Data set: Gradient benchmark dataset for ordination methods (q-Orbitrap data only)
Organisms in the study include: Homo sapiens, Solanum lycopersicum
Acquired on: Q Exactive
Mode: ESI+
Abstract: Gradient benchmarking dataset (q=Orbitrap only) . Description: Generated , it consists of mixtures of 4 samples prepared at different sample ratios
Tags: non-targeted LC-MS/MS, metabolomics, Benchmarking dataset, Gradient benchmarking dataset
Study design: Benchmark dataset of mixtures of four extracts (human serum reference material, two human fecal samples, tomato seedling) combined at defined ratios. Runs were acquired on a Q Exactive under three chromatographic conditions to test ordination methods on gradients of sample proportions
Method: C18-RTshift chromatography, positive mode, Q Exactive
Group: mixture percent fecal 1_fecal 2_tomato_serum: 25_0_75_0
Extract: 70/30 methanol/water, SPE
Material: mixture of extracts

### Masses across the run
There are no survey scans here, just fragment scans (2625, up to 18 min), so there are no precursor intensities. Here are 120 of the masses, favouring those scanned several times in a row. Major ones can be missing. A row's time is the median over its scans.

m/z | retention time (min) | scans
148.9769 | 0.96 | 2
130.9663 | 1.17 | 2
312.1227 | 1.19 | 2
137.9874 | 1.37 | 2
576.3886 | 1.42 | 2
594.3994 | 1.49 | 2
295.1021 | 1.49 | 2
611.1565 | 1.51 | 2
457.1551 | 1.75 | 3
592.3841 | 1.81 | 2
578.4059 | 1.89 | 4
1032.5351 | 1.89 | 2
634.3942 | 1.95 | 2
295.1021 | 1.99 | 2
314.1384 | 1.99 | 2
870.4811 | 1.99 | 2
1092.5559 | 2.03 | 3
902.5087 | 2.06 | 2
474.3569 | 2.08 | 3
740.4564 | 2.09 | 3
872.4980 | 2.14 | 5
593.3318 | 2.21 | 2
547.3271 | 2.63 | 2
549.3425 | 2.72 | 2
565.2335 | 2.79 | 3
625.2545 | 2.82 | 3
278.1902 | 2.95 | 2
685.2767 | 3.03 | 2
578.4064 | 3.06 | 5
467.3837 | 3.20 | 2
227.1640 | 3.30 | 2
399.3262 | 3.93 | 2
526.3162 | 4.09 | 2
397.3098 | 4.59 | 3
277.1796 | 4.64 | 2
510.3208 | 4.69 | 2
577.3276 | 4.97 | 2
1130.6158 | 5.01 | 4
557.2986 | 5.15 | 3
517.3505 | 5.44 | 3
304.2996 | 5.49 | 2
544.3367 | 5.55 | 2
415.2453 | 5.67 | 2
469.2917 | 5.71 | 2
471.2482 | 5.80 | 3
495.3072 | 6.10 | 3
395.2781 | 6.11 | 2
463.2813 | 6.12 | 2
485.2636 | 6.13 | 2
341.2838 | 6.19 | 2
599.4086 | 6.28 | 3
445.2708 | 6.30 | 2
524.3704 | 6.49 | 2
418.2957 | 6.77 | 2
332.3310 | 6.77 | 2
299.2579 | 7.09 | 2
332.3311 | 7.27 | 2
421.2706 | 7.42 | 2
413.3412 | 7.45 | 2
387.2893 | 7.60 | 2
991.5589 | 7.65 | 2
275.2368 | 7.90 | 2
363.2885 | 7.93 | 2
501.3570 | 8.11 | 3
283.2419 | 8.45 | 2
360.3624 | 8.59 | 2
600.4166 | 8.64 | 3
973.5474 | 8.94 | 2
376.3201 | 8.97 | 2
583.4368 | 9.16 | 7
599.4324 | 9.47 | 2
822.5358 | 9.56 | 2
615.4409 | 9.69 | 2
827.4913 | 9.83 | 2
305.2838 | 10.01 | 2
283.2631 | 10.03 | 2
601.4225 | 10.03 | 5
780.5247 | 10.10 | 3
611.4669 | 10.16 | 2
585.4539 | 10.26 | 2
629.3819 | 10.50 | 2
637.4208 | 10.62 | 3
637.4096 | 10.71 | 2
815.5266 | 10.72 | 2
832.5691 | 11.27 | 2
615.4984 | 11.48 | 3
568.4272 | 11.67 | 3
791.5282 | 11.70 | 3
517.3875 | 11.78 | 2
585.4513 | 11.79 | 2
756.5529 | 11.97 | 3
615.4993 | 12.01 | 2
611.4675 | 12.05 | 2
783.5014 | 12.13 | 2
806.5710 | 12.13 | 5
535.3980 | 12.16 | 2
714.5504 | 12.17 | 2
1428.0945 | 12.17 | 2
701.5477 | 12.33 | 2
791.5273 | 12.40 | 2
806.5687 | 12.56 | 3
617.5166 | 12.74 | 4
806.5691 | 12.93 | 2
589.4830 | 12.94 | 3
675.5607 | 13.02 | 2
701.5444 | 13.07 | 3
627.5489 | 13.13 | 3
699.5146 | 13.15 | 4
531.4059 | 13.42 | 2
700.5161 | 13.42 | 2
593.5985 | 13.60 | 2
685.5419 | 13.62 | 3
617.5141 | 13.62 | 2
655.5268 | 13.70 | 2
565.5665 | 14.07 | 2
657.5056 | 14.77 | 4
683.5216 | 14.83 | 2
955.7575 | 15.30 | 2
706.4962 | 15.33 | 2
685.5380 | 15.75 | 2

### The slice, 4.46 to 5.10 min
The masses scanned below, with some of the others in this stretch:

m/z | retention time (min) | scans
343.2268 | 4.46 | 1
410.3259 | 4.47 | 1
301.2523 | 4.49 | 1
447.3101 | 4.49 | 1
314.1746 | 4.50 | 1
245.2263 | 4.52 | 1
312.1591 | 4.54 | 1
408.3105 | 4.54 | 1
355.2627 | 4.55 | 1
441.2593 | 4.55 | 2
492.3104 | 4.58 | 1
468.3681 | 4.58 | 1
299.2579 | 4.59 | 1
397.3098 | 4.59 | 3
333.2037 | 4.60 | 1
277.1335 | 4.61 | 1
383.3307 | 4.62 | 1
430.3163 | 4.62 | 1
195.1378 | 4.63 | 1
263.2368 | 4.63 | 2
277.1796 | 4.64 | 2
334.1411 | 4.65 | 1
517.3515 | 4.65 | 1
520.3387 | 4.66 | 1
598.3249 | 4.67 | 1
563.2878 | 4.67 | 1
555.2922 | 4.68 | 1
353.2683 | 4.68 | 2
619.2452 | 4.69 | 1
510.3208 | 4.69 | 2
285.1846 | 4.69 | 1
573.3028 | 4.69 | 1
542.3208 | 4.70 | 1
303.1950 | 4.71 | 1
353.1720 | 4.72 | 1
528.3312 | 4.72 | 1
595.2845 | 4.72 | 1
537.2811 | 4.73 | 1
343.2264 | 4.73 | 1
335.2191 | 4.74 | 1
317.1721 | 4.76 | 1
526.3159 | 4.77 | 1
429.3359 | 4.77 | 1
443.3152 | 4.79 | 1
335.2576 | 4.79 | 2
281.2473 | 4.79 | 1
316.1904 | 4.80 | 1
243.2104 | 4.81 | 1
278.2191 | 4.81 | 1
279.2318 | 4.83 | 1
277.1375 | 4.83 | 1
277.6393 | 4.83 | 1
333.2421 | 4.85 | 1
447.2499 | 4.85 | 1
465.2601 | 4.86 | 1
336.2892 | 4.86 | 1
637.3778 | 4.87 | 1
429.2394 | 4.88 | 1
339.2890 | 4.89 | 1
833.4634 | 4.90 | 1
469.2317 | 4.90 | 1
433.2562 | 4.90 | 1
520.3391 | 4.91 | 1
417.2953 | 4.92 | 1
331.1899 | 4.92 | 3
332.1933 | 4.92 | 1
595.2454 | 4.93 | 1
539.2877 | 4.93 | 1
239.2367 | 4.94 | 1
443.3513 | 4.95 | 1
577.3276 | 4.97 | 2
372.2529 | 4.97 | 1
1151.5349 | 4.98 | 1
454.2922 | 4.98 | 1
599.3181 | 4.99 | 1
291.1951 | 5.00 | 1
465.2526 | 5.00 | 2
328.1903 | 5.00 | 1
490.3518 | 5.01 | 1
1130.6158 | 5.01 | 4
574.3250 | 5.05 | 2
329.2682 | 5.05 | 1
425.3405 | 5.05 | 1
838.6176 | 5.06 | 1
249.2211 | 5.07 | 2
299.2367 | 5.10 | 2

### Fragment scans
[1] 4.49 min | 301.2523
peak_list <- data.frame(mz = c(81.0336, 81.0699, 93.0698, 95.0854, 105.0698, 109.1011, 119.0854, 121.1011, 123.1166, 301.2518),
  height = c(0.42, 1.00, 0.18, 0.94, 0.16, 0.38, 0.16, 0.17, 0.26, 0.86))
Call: Composition C21H33O+; not identified further.
Assigned peaks:
81.0336: C5H5O+
81.0699: C6H9+
93.0698: C7H9+
95.0854: C7H11+
105.0698: C8H9+
109.1011: C8H13+
119.0854: C9H11+
301.2518: precursor

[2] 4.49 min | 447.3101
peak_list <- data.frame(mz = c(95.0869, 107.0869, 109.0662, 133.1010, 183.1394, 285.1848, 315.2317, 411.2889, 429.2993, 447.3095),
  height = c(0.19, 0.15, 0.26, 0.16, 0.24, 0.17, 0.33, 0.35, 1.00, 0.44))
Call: Likely formula C27H42O5 ([M+H]+, ion C27H43O5+).
Assigned peaks:
285.1848: C19H25O2+
315.2317: C21H31O2+
411.2889: C27H39O3+
429.2993: C27H41O4+
447.3095: precursor
Ranked candidates for C27H42O5 [M+H]+:
CC1CCC2(OC1)OC1CC3C4CCC5CC(O)C(O)CC5(C)C4CC(=O)C3(C)C1C2C 4%
CC1CCC2(OC1)OC1CC3C4CCC5CC(O)CCC5(C)C4C(=O)C(O)C3(C)C1C2C 3%
CC1CCC2(OC1)OC1(O)CC3C4CCC5CC(O)CCC5(C)C4CC(=O)C3(C)C1C2C 3%
CC1CCC2(OC1)OC1CC3C4CCC5CC(O)CCC5(C)C4CC(=O)C3(C)C1(O)C2C 3%
something else 87%

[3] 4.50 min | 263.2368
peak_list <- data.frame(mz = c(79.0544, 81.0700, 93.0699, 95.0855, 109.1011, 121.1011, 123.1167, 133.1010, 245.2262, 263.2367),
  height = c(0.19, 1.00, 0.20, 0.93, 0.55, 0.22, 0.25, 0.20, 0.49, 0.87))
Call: Composition C18H31O+; not identified further.
Assigned peaks:
79.0544: C6H7+
81.0700: C6H9+
93.0699: C7H9+
95.0855: C7H11+
109.1011: C8H13+
245.2262: C18H29+
263.2367: precursor

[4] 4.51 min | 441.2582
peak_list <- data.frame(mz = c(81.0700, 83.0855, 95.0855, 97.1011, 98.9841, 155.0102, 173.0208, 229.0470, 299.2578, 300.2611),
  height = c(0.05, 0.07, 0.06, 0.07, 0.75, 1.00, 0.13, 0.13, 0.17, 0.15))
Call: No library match. Formula: undetermined. Small ions: 97.1011 C7H13+, 95.0855 C7H11+, 83.0855 C6H11+, 81.0700 C6H9+.

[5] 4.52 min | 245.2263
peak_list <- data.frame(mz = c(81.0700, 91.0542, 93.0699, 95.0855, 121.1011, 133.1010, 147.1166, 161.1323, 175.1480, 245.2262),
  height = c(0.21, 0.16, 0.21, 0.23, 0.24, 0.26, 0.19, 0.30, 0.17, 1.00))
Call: Composition C18H29+; not identified further.
Assigned peaks:
81.0700: C6H9+
91.0542: C7H7+
93.0699: C7H9+
95.0855: C7H11+
161.1323: C12H17+
175.1480: C13H19+
245.2262: precursor

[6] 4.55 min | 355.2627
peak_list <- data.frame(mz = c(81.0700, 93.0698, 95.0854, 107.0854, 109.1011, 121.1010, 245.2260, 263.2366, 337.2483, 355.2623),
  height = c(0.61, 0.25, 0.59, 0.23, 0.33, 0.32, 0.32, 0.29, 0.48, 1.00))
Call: Composition C24H35O2+; not identified further. Possibly formed in the source.
Assigned peaks:
81.0700: C6H9+
93.0698: C7H9+
95.0854: C7H11+
107.0854: C8H11+
109.1011: C8H13+
245.2260: C18H29+
263.2366: C18H31O+
355.2623: precursor

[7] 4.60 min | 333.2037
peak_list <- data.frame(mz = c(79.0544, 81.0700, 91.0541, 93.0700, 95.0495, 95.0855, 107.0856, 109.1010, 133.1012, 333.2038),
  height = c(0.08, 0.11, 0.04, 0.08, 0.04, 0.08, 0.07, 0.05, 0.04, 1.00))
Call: Best ion formula, uncertain: C18H30NaO4+.
Assigned peaks:
79.0544: C6H7+
81.0700: C6H9+
91.0541: C7H7+
93.0700: C7H9+
95.0495: C6H7O+
95.0855: C7H11+
107.0856: C8H11+
109.1010: C8H13+
333.2038: precursor

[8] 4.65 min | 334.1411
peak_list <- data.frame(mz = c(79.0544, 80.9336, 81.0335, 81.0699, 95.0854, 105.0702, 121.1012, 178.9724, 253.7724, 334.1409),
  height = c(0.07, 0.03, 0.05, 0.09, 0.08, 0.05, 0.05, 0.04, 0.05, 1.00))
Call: Tentatively Piperettine, O=C(C=CC=CC=Cc1ccc2c(c1)OCO2)N1CCCCC1 (C19H21NO3, [M+Na]+). This ion alone may not settle the call.
Assigned peaks:
79.0544: C6H7+
81.0335: C5H5O+
81.0699: C6H9+
95.0854: C7H11+
105.0702: C8H9+
334.1409: precursor

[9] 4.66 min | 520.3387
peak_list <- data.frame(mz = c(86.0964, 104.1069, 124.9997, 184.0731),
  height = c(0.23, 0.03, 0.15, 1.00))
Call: LPC 18:2, C26H50NO7P, [M+H]+; lysophosphatidylcholine by its class-specific fragments.
Assigned peaks:
86.0964: C5H12N+
124.9997: C2H6O4P+
184.0731: C5H15NO4P+

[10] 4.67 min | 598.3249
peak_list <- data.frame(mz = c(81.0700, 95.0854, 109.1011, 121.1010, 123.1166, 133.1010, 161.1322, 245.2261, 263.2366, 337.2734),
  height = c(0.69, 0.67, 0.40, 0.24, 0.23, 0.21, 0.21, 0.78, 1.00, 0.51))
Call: Tentatively the lipid SQMG 18:2 (C27H48O11S, [M+NH4]+).
Assigned peaks:
81.0700: C6H9+
95.0854: C7H11+
109.1011: C8H13+
161.1322: C12H17+
245.2261: C18H29+
263.2366: C18H31O+
337.2734: C21H37O3+

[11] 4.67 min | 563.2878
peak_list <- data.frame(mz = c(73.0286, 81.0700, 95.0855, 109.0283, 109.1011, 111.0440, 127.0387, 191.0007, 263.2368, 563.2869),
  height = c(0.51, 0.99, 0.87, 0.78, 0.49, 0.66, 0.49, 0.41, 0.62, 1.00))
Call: Comes out with scan 10, and the two masses fit one molecule, C27H48O11S, as [M+NH4]+ there and [M+H-H2O]+ here. From this scan alone: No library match. Tentative formulas, best first: C27H47O10S+ 0.77. Assuming C27H47O10S+: assigned ions: 263.2368 C18H31O+, 191.0007 C6H7O5S+, 127.0387 C6H7O3+, 111.0440 C6H7O2+, 109.1011 C8H13+, 109.0283 C6H5O2+, 95.0855 C7H11+, 81.0700 C6H9+, 73.0286 C3H5O2+.

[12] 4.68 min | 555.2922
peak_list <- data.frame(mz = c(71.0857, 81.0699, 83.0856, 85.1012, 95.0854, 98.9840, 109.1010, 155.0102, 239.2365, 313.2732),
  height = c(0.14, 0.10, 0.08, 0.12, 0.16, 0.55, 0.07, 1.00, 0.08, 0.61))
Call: [M+H-H2O]+ of LPI 16:0, C25H49O12P.
Assigned peaks:
71.0857: C5H11+
81.0699: C6H9+
83.0856: C6H11+
85.1012: C6H13+
95.0854: C7H11+
98.9840: H4O4P+
109.1010: C8H13+
155.0102: C3H8O5P+
239.2365: C16H31O+
313.2732: C19H37O3+

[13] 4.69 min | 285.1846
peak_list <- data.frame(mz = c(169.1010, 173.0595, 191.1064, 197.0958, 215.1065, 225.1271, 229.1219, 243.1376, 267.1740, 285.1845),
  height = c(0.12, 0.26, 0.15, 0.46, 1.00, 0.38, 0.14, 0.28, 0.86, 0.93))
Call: Composition C19H25O2+; not identified further. Possibly formed in the source.
Assigned peaks:
169.1010: C13H13+
173.0595: C11H9O2+
191.1064: C12H15O2+
197.0958: C14H13O+
215.1065: C14H15O2+
225.1271: C16H17O+
229.1219: C15H17O2+
243.1376: C16H19O2+
267.1740: C19H23O+
285.1845: precursor

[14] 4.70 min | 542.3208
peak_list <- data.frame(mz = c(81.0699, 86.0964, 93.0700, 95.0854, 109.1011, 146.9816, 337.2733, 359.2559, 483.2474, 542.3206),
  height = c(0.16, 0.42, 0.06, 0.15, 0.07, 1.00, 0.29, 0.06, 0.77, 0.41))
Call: Appears at about the same time as scan 9, and the two masses fit one molecule, C26H50NO7P, as [M+H]+ there and [M+Na]+ here. So this ion is probably C26H50NNaO7P+.
Assigned peaks:
81.0699: C6H9+
86.0964: C5H12N+
93.0700: C7H9+
95.0854: C7H11+
109.1011: C8H13+
146.9816: C2H5NaO4P+
337.2733: C21H37O3+
359.2559: C21H36NaO3+
483.2474: C23H41NaO7P+
542.3206: precursor

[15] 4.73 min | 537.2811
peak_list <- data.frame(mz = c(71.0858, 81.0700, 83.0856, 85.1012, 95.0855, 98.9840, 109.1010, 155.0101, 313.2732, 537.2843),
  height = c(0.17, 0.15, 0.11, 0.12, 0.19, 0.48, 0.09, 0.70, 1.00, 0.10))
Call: Appears at about the same time as scan 12, and the two masses fit one molecule, C25H49O12P, as [M+H-H2O]+ there and [M+H-2H2O]+ here. That would make the ion C25H46O10P+.
Assigned peaks:
71.0858: C5H11+
81.0700: C6H9+
83.0856: C6H11+
85.1012: C6H13+
95.0855: C7H11+
98.9840: H4O4P+
109.1010: C8H13+
155.0101: C3H8O5P+
313.2732: C19H37O3+
537.2843: precursor

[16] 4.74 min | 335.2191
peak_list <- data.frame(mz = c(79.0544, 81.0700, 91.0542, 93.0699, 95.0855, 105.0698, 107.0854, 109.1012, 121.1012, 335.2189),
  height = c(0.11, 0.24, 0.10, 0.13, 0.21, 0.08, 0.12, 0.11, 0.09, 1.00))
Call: Likely formula C18H32O4 ([M+Na]+, ion C18H32NaO4+).
Assigned peaks:
79.0544: C6H7+
81.0700: C6H9+
91.0542: C7H7+
93.0699: C7H9+
95.0855: C7H11+
105.0698: C8H9+
107.0854: C8H11+
109.1012: C8H13+
335.2189: precursor

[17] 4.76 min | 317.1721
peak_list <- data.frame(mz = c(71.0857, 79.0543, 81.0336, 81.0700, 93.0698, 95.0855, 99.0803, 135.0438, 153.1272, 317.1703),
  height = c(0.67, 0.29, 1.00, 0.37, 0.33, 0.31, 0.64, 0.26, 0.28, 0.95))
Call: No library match. Formula: undetermined. Small ions: 153.1272 C10H17O+, 99.0803 C6H11O+, 95.0855 C7H11+, 93.0698 C7H9+, 81.0700 C6H9+, 81.0336 C5H5O+, 79.0543 C6H7+, 71.0857 C5H11+.

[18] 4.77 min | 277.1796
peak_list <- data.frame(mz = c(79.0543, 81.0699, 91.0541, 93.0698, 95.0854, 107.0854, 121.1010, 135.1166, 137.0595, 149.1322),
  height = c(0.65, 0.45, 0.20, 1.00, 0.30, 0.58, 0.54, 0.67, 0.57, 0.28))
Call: Composition C17H25O3+; not identified further.
Assigned peaks:
79.0543: C6H7+
81.0699: C6H9+
91.0541: C7H7+
93.0698: C7H9+
95.0854: C7H11+
107.0854: C8H11+
137.0595: C8H9O2+
149.1322: C11H17+

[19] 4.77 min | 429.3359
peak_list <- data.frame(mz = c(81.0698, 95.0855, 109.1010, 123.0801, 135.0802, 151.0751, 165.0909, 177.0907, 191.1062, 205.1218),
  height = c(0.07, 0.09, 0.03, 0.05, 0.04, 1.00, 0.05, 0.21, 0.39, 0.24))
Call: Composition C28H45O3+; not identified further.
Assigned peaks:
81.0698: C6H9+
95.0855: C7H11+
123.0801: C8H11O+
151.0751: C9H11O2+
165.0909: C10H13O2+
177.0907: C11H13O2+
191.1062: C12H15O2+
205.1218: C13H17O2+

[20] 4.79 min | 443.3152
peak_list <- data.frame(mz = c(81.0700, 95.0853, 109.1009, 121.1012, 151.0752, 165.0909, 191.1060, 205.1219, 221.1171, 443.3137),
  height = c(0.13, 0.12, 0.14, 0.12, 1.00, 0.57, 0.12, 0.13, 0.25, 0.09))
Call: Composition C28H43O4+; not identified further.
Assigned peaks:
81.0700: C6H9+
95.0853: C7H11+
109.1009: C8H13+
151.0752: C9H11O2+
165.0909: C10H13O2+
191.1060: C12H15O2+
205.1219: C13H17O2+
221.1171: C13H17O3+
443.3137: precursor

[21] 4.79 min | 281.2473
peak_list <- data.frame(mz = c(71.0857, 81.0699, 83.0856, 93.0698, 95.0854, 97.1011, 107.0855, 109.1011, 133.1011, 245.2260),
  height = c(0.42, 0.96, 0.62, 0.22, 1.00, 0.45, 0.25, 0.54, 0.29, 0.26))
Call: Composition C18H33O2+; not identified further.
Assigned peaks:
71.0857: C5H11+
81.0699: C6H9+
83.0856: C6H11+
93.0698: C7H9+
95.0854: C7H11+
97.1011: C7H13+
107.0855: C8H11+
109.1011: C8H13+
245.2260: C18H29+

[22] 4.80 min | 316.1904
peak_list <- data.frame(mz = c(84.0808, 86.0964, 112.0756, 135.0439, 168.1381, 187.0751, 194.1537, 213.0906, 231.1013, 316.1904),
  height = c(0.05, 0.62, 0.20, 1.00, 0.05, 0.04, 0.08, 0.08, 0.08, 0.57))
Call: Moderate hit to piperettine, O=C(CCCCC=Cc1ccc2c(c1)OCO2)N1CCCCC1; C19H25NO3 as [M+H]+. The formula is firmer than the structure.
Assigned peaks:
84.0808: C5H10N+
86.0964: C5H12N+
112.0756: C6H10NO+
135.0439: C8H7O2+
187.0751: C12H11O2+
194.1537: C12H20NO+
213.0906: C14H13O2+
231.1013: C14H15O3+
316.1904: precursor

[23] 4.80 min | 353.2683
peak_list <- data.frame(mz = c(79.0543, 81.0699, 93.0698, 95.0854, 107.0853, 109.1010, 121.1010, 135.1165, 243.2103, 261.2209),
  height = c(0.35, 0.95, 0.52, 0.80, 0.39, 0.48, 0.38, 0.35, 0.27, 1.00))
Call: Composition C21H37O4+; not identified further. Class: Fatty Acyls.
Assigned peaks:
79.0543: C6H7+
81.0699: C6H9+
93.0698: C7H9+
95.0854: C7H11+
107.0853: C8H11+
109.1010: C8H13+
243.2103: C18H27+
261.2209: C18H29O+

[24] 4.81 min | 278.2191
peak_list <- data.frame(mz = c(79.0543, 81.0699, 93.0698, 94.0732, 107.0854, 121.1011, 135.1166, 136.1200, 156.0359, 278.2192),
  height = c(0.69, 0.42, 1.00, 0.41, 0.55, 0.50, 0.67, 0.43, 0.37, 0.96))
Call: Composition C18H29O2+; not identified further. What was isolated is the M+1 isotope of that ion.

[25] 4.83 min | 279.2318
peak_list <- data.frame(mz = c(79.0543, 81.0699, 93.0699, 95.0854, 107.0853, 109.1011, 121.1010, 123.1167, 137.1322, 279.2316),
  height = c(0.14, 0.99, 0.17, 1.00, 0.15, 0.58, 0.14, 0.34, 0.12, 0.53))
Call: C18H30O2, seen as [M+H]+: FA 18:3.
Assigned peaks:
79.0543: C6H7+
81.0699: C6H9+
93.0699: C7H9+
95.0854: C7H11+
107.0853: C8H11+
109.1011: C8H13+
137.1322: C10H17+
279.2316: precursor

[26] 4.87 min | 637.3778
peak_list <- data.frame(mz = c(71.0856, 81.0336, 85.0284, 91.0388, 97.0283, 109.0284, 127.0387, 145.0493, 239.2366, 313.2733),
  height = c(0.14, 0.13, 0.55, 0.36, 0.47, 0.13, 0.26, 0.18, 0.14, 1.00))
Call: Best ion formula, uncertain: C31H57O13+.
Assigned peaks:
71.0856: C5H11+
81.0336: C5H5O+
85.0284: C4H5O2+
91.0388: C3H7O3+
97.0283: C5H5O2+
109.0284: C6H5O2+
127.0387: C6H7O3+
145.0493: C6H9O4+
239.2366: C16H31O+
313.2733: C19H37O3+

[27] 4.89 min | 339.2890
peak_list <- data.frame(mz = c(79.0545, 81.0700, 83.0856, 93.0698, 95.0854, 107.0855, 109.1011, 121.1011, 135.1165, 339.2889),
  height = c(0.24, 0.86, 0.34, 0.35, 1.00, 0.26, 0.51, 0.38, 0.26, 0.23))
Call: Composition C21H39O3+; not identified further.
Assigned peaks:
79.0545: C6H7+
81.0700: C6H9+
83.0856: C6H11+
93.0698: C7H9+
95.0854: C7H11+
107.0855: C8H11+
109.1011: C8H13+
339.2889: precursor

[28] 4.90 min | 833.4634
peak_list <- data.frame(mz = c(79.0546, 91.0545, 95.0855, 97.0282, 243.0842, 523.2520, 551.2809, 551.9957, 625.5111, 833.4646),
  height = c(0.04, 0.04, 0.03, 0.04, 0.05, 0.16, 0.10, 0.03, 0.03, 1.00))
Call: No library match. Formula: undetermined. Small ions: 97.0282 C5H5O2+, 95.0855 C7H11+, 91.0545 C7H7+, 79.0546 C6H7+.

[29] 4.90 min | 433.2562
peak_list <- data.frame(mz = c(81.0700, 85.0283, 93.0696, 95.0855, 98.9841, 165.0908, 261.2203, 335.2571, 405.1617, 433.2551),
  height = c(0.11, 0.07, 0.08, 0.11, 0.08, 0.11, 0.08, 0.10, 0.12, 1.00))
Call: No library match. Formula: undetermined. Small ions: 95.0855 C7H11+, 93.0696 C7H9+, 85.0283 C4H5O2+, 81.0700 C6H9+.

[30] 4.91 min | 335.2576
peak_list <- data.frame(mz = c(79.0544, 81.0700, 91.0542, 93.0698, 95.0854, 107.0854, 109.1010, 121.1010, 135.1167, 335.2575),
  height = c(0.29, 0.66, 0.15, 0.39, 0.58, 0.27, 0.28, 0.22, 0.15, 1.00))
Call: Composition C21H35O3+; not identified further.
Assigned peaks:
79.0544: C6H7+
81.0700: C6H9+
91.0542: C7H7+
93.0698: C7H9+
95.0854: C7H11+
107.0854: C8H11+
109.1010: C8H13+
335.2575: precursor

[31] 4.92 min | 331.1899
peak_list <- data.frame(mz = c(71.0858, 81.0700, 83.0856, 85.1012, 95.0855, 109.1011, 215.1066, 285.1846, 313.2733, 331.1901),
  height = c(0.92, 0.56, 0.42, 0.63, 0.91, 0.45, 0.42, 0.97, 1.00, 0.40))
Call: Composition C20H27O4+; not identified further. Class: Prenol lipids. A better scan would help confirm this.
Assigned peaks:
71.0858: C5H11+
81.0700: C6H9+
83.0856: C6H11+
85.1012: C6H13+
95.0855: C7H11+
109.1011: C8H13+
215.1066: C14H15O2+
285.1846: C19H25O2+
331.1901: precursor

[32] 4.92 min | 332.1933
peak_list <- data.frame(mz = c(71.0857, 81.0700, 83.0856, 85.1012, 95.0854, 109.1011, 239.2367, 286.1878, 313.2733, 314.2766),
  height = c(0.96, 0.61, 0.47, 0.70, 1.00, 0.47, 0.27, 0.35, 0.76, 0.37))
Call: Best ion formula, uncertain: C20H27O4+. What was isolated is the M+1 isotope of that ion.

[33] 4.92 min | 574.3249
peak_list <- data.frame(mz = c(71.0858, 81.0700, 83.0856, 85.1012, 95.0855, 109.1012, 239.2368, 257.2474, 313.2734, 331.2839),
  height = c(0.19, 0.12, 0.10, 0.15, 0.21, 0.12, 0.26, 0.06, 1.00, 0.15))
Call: Tentatively the lipid SQMG 16:0 (C25H48O11S, [M+NH4]+).
Assigned peaks:
71.0858: C5H11+
81.0700: C6H9+
83.0856: C6H11+
85.1012: C6H13+
95.0855: C7H11+
109.1012: C8H13+
239.2368: C16H31O+
257.2474: C16H33O2+
313.2734: C19H37O3+
331.2839: C19H39O4+

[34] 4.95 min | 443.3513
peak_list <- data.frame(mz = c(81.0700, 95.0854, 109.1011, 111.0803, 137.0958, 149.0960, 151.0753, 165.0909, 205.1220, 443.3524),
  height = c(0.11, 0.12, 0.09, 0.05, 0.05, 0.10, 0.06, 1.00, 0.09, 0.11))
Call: Composition C29H47O3+; not identified further.
Assigned peaks:
81.0700: C6H9+
95.0854: C7H11+
109.1011: C8H13+
111.0803: C7H11O+
137.0958: C9H13O+
149.0960: C10H13O+
151.0753: C9H11O2+
165.0909: C10H13O2+
205.1220: C13H17O2+
443.3524: precursor

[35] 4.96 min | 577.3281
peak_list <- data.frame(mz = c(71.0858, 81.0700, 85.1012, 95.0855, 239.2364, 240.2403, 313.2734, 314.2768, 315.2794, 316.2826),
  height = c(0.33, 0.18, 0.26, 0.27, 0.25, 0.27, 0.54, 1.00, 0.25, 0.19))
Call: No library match. Formula: undetermined. Small ions: 95.0855 C7H11+, 85.1012 C6H13+, 81.0700 C6H9+, 71.0858 C5H11+.

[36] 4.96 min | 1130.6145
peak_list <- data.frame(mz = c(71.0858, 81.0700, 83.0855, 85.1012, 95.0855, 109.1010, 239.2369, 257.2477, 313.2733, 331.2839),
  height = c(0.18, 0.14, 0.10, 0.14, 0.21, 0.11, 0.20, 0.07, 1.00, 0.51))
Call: Comes out with scan 33, and together they fit one molecule, C25H48O11S, as [M+NH4]+ there and [2M+NH4]+ here. Tentatively the lipid SQMG 16:0 (C25H48O11S, [2M+NH4]+). This ion alone may not settle the call.
Assigned peaks:
71.0858: C5H11+
81.0700: C6H9+
83.0855: C6H11+
85.1012: C6H13+
95.0855: C7H11+
109.1010: C8H13+
239.2369: C16H31O+
257.2477: C16H33O2+
313.2733: C19H37O3+
331.2839: C19H39O4+

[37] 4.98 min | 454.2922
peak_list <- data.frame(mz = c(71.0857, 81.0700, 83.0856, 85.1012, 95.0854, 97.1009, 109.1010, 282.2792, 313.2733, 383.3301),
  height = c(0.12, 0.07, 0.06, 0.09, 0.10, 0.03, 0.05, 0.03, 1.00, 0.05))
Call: lysophosphatidylethanolamine; LPE 16:0; C21H44NO7P; [M+H]+.
Assigned peaks:
71.0857: C5H11+
81.0700: C6H9+
83.0856: C6H11+
85.1012: C6H13+
95.0854: C7H11+
109.1010: C8H13+
313.2733: C19H37O3+

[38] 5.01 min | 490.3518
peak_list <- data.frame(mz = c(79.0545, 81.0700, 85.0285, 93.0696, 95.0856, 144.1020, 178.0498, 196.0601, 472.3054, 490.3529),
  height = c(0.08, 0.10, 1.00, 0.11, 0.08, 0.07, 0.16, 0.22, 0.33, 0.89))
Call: Tentatively the lipid CAR 22:5;O (C29H47NO5, [M+H]+).
Assigned peaks:
79.0545: C6H7+
81.0700: C6H9+
85.0285: C4H5O2+
93.0696: C7H9+
95.0856: C7H11+
144.1020: C7H14NO2+
178.0498: C9H8NO3+
196.0601: C9H10NO4+
490.3529: precursor

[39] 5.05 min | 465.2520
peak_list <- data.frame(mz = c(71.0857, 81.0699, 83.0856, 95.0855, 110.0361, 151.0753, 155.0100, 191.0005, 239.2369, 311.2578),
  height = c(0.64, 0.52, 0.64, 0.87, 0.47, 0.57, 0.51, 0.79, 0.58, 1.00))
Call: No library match. Formula: undetermined. Small ions: 151.0753 C9H11O2+, 95.0855 C7H11+, 83.0856 C6H11+, 81.0699 C6H9+, 71.0857 C5H11+.

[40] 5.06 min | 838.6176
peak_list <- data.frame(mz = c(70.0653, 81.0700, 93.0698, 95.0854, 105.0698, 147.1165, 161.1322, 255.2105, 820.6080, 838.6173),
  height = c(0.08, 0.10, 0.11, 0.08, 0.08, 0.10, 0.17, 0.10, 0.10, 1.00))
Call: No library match. Formula: undetermined. Neutral losses: H2O to 820.6080. Small ions: 161.1322 C12H17+, 105.0698 C8H9+, 95.0854 C7H11+, 93.0698 C7H9+, 81.0700 C6H9+, 70.0653 C4H8N+.

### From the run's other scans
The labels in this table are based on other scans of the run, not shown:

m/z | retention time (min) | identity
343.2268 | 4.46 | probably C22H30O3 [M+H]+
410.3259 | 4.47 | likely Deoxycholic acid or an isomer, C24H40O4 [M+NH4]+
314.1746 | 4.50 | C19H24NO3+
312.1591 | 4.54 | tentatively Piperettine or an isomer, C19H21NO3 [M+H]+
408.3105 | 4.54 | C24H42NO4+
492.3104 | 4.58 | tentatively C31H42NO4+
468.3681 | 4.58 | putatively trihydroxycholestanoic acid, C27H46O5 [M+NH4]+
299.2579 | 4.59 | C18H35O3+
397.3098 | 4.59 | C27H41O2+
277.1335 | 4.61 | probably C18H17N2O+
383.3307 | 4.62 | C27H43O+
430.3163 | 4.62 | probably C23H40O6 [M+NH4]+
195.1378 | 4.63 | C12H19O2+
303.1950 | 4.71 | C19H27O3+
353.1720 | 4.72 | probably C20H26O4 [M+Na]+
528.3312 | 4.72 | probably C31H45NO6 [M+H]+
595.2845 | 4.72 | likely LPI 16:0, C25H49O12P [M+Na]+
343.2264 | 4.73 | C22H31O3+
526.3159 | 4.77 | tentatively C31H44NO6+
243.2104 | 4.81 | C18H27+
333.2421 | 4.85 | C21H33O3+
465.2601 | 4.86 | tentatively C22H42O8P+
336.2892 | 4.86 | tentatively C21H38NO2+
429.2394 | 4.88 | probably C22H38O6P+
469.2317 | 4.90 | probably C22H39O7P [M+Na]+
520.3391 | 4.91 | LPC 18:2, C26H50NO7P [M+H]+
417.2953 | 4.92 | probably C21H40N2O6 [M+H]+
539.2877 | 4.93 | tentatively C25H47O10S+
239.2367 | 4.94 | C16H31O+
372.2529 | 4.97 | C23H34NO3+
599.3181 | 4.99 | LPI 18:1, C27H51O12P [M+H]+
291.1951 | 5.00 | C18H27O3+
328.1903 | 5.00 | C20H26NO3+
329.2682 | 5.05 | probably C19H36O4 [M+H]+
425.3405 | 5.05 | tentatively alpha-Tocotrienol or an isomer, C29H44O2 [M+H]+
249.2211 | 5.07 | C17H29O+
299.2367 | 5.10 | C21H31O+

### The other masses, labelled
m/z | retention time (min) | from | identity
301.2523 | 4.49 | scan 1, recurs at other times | C21H33O+ (perhaps background, or a peak's tail)
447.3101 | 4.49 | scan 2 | probably C27H42O5 [M+H]+
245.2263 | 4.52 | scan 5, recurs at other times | C18H29+ (perhaps background, or a peak's tail)
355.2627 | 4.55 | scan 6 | C24H35O2+
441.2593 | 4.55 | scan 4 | unlabelled
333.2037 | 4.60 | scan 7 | tentatively C18H30NaO4+
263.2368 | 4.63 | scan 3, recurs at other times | C18H31O+ (perhaps background, or a peak's tail)
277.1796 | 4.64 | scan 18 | C17H25O3+
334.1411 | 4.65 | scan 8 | tentatively Piperettine, C19H21NO3 [M+Na]+
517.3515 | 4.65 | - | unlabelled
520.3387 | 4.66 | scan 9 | LPC 18:2, C26H50NO7P [M+H]+
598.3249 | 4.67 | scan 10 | tentatively SQMG 18:2, C27H48O11S [M+NH4]+
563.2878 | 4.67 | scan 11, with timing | probably [M+H-H2O]+ of the molecule that gives 598.3249 (tentatively SQMG 18:2)
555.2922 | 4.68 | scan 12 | LPI 16:0, C25H49O12P [M+H-H2O]+
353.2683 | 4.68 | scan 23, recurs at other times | C21H37O4+ (perhaps background, or a peak's tail)
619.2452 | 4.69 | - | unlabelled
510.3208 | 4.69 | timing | probably [M+H-H2O]+ of the molecule that gives 528.3312 (C31H45NO6)
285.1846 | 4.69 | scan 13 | C19H25O2+
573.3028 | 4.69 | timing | probably [M+H]+ of the molecule that gives 595.2845 (likely LPI 16:0)
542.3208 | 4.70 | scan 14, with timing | probably [M+Na]+ of the molecule that gives 520.3387 (LPC 18:2)
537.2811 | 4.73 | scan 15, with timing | probably [M+H-2H2O]+ of the molecule that gives 555.2922 (LPI 16:0)
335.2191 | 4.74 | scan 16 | probably C18H32O4 [M+Na]+
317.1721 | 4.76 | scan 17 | unlabelled
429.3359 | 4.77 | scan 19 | C28H45O3+
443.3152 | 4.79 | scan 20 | C28H43O4+
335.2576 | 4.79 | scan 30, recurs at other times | C21H35O3+ (perhaps background, or a peak's tail)
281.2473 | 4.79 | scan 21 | C18H33O2+
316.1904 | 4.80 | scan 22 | tentatively piperettine or an isomer, C19H25NO3 [M+H]+
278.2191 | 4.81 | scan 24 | perhaps an isotope peak of C18H29O2+
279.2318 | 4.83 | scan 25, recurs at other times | putatively FA 18:3, C18H30O2 [M+H]+ (perhaps background, or a peak's tail)
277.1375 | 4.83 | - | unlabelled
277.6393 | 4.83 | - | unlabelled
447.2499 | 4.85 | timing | probably [M+H]+ of the molecule that gives 469.2317 (C22H39O7P)
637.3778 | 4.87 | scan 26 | tentatively C31H57O13+
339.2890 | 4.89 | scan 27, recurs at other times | C21H39O3+ (perhaps background, or a peak's tail)
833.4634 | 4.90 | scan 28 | unlabelled
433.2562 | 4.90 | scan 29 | unlabelled
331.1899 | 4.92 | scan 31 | probably C20H27O4+
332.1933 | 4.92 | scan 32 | perhaps an isotope peak of C20H27O4+
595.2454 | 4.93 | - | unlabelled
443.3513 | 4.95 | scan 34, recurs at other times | C29H47O3+ (perhaps background, or a peak's tail)
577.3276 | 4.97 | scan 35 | unlabelled
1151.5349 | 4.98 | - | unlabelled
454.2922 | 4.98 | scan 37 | LPE 16:0, C21H44NO7P [M+H]+
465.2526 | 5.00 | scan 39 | unlabelled
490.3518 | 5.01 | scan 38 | tentatively CAR 22:5;O, C29H47NO5 [M+H]+
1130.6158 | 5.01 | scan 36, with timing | probably [2M+NH4]+ of the molecule that gives 574.3250 (tentatively SQMG 16:0)
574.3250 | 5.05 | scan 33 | tentatively SQMG 16:0, C25H48O11S [M+NH4]+
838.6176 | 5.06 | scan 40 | unlabelled

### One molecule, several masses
- At 4.66 min, 2 masses probably come from one molecule, LPC 18:2 (C26H50NO7P): 520.3387 [M+H]+ and 542.3208 [M+Na]+.
- At 4.67 min, 2 masses probably come from one molecule, tentatively SQMG 18:2 (C27H48O11S): 598.3249 [M+NH4]+ and 563.2878 [M+H-H2O]+.
- At 4.68 min, 2 masses probably come from one molecule, LPI 16:0 (C25H49O12P): 555.2922 [M+H-H2O]+ and 537.2811 [M+H-2H2O]+.
- At 4.72 min, 2 masses probably come from one molecule, C31H45NO6: 528.3312 [M+H]+ and 510.3208 [M+H-H2O]+.
- At 4.72 min, 2 masses probably come from one molecule, likely LPI 16:0 (C25H49O12P): 595.2845 [M+Na]+ and 573.3028 [M+H]+.
- At 4.90 min, 2 masses probably come from one molecule, C22H39O7P: 469.2317 [M+Na]+ and 447.2499 [M+H]+.
- At 5.05 min, 2 masses probably come from one molecule, tentatively SQMG 16:0 (C25H48O11S): 574.3250 [M+NH4]+ and 1130.6158 [2M+NH4]+.